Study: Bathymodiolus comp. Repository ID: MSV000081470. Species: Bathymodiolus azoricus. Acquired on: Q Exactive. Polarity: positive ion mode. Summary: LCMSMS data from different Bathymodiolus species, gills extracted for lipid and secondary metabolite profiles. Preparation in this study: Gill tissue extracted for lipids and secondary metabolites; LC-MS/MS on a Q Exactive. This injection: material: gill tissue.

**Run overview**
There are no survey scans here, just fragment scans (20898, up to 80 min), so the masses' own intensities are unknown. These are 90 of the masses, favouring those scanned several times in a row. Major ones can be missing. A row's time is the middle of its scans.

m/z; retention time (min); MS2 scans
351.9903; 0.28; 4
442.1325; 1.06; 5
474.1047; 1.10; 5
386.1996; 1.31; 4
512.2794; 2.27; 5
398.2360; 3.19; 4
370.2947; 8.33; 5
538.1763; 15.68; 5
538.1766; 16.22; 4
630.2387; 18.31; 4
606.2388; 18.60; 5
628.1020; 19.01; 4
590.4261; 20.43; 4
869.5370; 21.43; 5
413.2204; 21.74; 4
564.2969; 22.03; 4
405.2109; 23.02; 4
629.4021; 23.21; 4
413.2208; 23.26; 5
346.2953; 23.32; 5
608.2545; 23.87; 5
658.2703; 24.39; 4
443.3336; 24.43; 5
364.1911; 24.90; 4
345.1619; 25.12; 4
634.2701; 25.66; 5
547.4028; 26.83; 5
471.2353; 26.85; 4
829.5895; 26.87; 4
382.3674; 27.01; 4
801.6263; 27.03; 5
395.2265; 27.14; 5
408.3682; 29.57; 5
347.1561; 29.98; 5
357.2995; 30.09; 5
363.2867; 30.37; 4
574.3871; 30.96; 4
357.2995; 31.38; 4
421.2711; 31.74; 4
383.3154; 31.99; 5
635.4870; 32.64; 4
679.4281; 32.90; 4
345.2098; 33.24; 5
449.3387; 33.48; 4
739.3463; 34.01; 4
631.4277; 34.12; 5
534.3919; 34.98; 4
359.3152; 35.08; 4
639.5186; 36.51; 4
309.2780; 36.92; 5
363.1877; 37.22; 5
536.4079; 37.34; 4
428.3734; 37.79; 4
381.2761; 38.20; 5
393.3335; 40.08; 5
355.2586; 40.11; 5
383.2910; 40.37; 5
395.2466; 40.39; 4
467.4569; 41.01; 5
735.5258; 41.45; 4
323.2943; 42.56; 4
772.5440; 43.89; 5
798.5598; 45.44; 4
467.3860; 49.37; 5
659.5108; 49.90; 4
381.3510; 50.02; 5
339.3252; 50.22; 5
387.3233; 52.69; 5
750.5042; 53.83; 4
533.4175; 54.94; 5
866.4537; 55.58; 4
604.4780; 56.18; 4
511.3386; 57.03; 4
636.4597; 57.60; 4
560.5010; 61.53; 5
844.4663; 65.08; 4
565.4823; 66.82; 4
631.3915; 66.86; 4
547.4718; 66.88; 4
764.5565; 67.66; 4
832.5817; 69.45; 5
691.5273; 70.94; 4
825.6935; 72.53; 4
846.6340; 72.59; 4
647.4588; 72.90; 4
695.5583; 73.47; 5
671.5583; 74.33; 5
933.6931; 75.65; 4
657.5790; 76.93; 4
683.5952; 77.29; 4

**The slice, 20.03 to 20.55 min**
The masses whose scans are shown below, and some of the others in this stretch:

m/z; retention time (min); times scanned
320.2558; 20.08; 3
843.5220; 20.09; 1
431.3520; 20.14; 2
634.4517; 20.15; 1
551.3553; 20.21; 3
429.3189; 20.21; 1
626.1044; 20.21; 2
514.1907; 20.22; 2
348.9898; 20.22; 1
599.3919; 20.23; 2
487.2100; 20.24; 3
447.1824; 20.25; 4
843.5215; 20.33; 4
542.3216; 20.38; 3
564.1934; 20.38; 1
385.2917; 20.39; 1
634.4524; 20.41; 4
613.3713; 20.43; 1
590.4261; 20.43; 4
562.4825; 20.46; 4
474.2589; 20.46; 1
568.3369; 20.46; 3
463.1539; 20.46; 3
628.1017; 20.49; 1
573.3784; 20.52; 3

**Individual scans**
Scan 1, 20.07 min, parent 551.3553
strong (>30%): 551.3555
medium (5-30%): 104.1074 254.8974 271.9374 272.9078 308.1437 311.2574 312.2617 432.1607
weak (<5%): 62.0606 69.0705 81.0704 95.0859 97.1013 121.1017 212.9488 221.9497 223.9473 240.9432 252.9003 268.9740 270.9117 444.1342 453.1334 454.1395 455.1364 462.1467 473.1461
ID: Ion formula C29H52NaO8+; adduct and structure open. Another ion of the same compound would help confirm this.

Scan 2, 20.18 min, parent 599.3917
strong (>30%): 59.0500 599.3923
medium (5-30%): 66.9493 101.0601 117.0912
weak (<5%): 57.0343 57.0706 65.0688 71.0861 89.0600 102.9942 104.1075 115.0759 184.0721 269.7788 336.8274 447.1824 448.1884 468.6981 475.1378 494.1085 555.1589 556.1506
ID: Low-mass fragments fit 117.0912 C6H13O2+, 104.1075 C5H14NO+, 101.0601 C5H9O2+, 89.0600 C4H9O2+, 59.0500 C3H7O+, 57.0706 C4H9+, 57.0343 C3H5O+.

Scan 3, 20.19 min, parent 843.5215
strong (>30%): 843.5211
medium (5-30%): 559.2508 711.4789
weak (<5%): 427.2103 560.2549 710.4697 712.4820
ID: Tentative composition C46H76NaO12+. A better scan would help confirm this.
Fragment ions: 427.2103 C23H32NaO6+ | 559.2508 C28H40NaO10+ | 843.5211 precursor

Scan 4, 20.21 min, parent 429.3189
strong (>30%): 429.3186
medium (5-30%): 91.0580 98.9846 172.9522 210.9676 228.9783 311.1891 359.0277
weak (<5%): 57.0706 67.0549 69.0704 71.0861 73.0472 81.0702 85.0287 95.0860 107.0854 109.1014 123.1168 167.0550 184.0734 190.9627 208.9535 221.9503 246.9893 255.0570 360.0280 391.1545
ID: Low-mass fragments fit 123.1168 C9H15+, 109.1014 C8H13+, 107.0854 C8H11+, 95.0860 C7H11+, 85.0287 C4H5O2+, 81.0702 C6H9+, 71.0861 C5H11+, 69.0704 C5H9+, 67.0549 C5H7+, 57.0706 C4H9+.

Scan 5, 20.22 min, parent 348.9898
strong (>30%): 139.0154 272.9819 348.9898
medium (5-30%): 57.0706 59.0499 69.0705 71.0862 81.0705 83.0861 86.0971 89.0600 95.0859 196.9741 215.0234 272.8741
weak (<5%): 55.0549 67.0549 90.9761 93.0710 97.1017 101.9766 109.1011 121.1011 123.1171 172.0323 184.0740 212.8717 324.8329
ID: [M+Na]+ of C9H18Cl3O4P; probably Tris(1-chloro-2-propyl)phosphate, CC(CCl)OP(=O)(OC(C)CCl)OC(C)CCl or a near isomer. Class: Organic phosphoric acids and derivatives.
Fragment ions: 57.0706 C4H9+ | 59.0499 C3H7O+ | 67.0549 C5H7+ | 69.0705 C5H9+ | 71.0862 C5H11+ | 81.0705 C6H9+ | 83.0861 C6H11+ | 95.0859 C7H11+ | 109.1011 C8H13+ | 121.1011 C9H13+ | 348.9898 precursor
Ranked candidates for C9H18Cl3O4P [M+Na]+: Tris(1-chloro-2-propyl)phosphate, CC(CCl)OP(=O)(OC(C)CCl)OC(C)CCl, p=0.25 | bis(1-chloropropan-2-yl) 2-chloropropyl phosphate, CC(Cl)COP(=O)(OC(C)CCl)OC(C)CCl, p=0.06 | Tris(2-chloropropyl) phosphate, CC(Cl)COP(=O)(OCC(C)Cl)OCC(C)Cl, p=0.06 | Tris(3-chloropropyl) phosphate, O=P(OCCCCl)(OCCCCl)OCCCCl, p=0.05 | other, p=0.58

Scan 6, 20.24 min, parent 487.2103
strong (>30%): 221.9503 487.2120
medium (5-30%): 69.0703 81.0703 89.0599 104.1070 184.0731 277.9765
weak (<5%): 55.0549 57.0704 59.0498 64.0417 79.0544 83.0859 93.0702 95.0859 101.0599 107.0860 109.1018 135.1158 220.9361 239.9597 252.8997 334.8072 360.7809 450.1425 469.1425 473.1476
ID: Low-mass fragments fit 104.1070 C5H14NO+, 95.0859 C7H11+, 89.0599 C4H9O2+, 83.0859 C6H11+, 81.0703 C6H9+, 69.0703 C5H9+, 59.0498 C3H7O+, 57.0704 C4H9+, 55.0549 C4H7+.

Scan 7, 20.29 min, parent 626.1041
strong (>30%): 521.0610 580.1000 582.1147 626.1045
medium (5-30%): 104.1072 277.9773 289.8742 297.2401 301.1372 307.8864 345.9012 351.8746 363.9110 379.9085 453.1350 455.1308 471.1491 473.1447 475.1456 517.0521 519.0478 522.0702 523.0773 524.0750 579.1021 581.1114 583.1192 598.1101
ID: Mass differences fit CO2 to 582.1147, CH2O2 to 580.1000. Low-mass fragments fit 104.1072 C5H14NO+.

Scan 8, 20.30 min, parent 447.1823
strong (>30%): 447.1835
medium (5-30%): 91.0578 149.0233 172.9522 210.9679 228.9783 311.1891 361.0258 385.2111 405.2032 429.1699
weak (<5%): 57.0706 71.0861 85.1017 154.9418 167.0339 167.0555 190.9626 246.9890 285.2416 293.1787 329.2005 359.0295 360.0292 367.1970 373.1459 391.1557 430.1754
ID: Formula candidates: C22H32NaO6S+ 0.12. Low-mass fragments fit 85.1017 C6H13+, 71.0861 C5H11+, 57.0706 C4H9+.

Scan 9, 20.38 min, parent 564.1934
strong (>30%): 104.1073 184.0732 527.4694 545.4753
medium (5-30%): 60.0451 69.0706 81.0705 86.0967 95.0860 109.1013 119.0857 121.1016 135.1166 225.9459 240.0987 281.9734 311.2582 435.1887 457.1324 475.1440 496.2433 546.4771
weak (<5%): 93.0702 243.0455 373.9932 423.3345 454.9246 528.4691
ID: Low-mass fragments fit 135.1166 C10H15+, 121.1016 C9H13+, 119.0857 C9H11+, 109.1013 C8H13+, 104.1073 C5H14NO+, 95.0860 C7H11+, 86.0967 C5H12N+, 81.0705 C6H9+, 69.0706 C5H9+, 60.0451 C2H6NO+.

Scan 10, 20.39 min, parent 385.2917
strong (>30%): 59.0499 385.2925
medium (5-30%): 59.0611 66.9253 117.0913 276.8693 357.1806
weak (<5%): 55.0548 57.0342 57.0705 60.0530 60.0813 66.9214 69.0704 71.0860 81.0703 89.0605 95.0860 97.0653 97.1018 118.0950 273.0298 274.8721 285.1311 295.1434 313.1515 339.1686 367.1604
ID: Formula candidates: C18H37N6O3+ 0.18. Low-mass fragments fit 117.0913 C6H13O2+, 95.0860 C7H11+, 71.0860 C5H11+, 69.0704 C5H9+, 60.0813 C3H10N+, 59.0611 C2H7N2+, 59.0499 C3H7O+, 57.0705 C4H9+, 57.0342 C3H5O+.

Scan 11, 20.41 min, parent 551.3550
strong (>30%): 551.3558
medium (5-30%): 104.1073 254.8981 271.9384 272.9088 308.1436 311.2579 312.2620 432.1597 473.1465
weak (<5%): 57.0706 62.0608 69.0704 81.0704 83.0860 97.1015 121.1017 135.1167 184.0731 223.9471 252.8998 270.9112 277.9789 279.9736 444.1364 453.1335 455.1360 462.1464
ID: Ion formula C29H52NaO8+; adduct and structure open. Another ion of the same compound would help confirm this.

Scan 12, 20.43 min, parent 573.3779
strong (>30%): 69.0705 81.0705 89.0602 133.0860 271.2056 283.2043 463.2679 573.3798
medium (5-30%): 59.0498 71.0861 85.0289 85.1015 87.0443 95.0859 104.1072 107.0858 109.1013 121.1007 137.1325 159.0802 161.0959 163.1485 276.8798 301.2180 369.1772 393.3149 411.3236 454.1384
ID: Ion C34H53O7+, likely [M+H]+ of C34H52O7; structure open.
Fragment ions: 59.0498 C3H7O+ | 69.0705 C5H9+ | 71.0861 C5H11+ | 81.0705 C6H9+ | 85.0289 C4H5O2+ | 85.1015 C6H13+ | 87.0443 C4H7O2+ | 95.0859 C7H11+ | 107.0858 C8H11+ | 109.1013 C8H13+ | 121.1007 C9H13+ | 137.1325 C10H17+ | 159.0802 C11H11O+ | 161.0959 C11H13O+ | 163.1485 C12H19+ | 271.2056 C19H27O+ | 301.2180 C20H29O2+ | 393.3149 C28H41O+ | 573.3798 precursor

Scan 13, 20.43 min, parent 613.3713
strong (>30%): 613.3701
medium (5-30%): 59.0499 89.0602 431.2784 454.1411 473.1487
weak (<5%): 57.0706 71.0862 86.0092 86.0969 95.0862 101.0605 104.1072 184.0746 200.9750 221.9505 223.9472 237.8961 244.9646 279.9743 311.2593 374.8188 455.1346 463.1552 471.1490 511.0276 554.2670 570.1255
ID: Low-mass fragments fit 104.1072 C5H14NO+, 101.0605 C5H9O2+, 95.0862 C7H11+, 89.0602 C4H9O2+, 86.0969 C5H12N+, 71.0862 C5H11+, 59.0499 C3H7O+, 57.0706 C4H9+.

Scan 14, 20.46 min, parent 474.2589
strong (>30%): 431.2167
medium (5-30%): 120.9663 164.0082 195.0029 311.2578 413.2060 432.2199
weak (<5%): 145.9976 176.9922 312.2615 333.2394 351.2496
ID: A weak lead: LPE 16:1, C21H42NO7P, [M+Na]+.
Fragment ions: 164.0082 C2H8NNaO4P+ | 195.0029 C3H9NaO6P+ | 413.2060 C19H35NaO6P+ | 431.2167 C19H37NaO7P+

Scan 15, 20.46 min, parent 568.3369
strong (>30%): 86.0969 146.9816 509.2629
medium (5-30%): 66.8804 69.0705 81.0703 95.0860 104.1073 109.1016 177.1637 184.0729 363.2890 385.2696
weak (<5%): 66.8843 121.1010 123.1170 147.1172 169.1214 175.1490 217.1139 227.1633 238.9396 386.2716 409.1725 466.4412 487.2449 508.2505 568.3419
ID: Likely the lipid LPC 20:3 (C28H52NO7P, [M+Na]+).
Fragment ions: 69.0705 C5H9+ | 81.0703 C6H9+ | 86.0969 C5H12N+ | 95.0860 C7H11+ | 104.1073 C5H14NO+ | 109.1016 C8H13+ | 123.1170 C9H15+ | 146.9816 C2H5NaO4P+ | 177.1637 C13H21+ | 568.3419 precursor

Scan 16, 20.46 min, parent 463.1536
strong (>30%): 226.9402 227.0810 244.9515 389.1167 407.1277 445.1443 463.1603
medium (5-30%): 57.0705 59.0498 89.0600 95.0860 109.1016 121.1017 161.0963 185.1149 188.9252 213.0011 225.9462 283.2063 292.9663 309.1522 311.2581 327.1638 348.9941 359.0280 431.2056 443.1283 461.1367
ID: Mass differences fit H2O to 445.1443. Low-mass fragments fit 121.1017 C9H13+, 109.1016 C8H13+, 95.0860 C7H11+, 89.0600 C4H9O2+, 59.0498 C3H7O+, 57.0705 C4H9+.

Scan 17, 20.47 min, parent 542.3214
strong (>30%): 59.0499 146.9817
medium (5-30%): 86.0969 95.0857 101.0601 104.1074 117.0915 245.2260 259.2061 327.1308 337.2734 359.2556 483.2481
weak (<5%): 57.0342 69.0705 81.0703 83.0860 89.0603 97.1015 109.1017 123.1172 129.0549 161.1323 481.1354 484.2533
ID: Ion C26H50NNaO7P+, likely [M+Na]+ of C26H50NO7P; structure open. Class: Glycerophospholipids.
Fragment ions: 57.0342 C3H5O+ | 59.0499 C3H7O+ | 81.0703 C6H9+ | 86.0969 C5H12N+ | 95.0857 C7H11+ | 101.0601 C5H9O2+ | 104.1074 C5H14NO+ | 109.1017 C8H13+ | 117.0915 C6H13O2+ | 146.9817 C2H5NaO4P+ | 245.2260 C18H29+ | 259.2061 C18H27O+ | 359.2556 C21H36NaO3+ | 483.2481 C23H41NaO7P+

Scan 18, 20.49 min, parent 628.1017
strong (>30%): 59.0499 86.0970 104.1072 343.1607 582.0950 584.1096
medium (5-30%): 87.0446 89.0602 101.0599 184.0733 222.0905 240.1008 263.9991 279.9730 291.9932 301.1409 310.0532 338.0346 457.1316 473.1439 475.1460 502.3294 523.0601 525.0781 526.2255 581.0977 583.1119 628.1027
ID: Low-mass fragments fit 104.1072 C5H14NO+, 101.0599 C5H9O2+, 89.0602 C4H9O2+, 87.0446 C4H7O2+, 86.0970 C5H12N+, 59.0499 C3H7O+.

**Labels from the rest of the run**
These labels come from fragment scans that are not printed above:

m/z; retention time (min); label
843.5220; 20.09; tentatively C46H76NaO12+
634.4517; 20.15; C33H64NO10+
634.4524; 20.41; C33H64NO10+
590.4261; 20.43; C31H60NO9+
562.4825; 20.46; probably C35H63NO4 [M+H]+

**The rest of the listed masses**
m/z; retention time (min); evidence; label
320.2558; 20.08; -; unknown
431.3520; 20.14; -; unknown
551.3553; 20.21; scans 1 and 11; probably C29H52NaO8+
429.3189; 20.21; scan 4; unknown
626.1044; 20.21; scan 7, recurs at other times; unknown (perhaps background, or a peak's tail)
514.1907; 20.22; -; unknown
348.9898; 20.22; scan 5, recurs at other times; likely Tris(1-chloro-2-propyl)phosphate or an isomer, C9H18Cl3O4P [M+Na]+, usually a lab contaminant (perhaps background, or a peak's tail)
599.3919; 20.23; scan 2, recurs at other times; unknown (perhaps background, or a peak's tail)
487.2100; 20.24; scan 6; unknown
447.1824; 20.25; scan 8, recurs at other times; unknown (perhaps background, or a peak's tail)
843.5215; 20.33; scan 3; tentatively C46H76NaO12+
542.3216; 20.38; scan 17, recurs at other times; probably C26H50NO7P [M+Na]+ (perhaps background, or a peak's tail)
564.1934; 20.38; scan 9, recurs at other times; unknown (perhaps background, or a peak's tail)
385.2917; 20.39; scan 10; unknown
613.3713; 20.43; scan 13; unknown
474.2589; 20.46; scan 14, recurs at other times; tentatively LPE 16:1, C21H42NO7P [M+Na]+ (perhaps background, or a peak's tail)
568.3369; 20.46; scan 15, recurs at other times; likely LPC 20:3, C28H52NO7P [M+Na]+ (perhaps background, or a peak's tail)
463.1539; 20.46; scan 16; unknown
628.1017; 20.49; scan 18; unknown
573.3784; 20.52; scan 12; probably C34H52O7 [M+H]+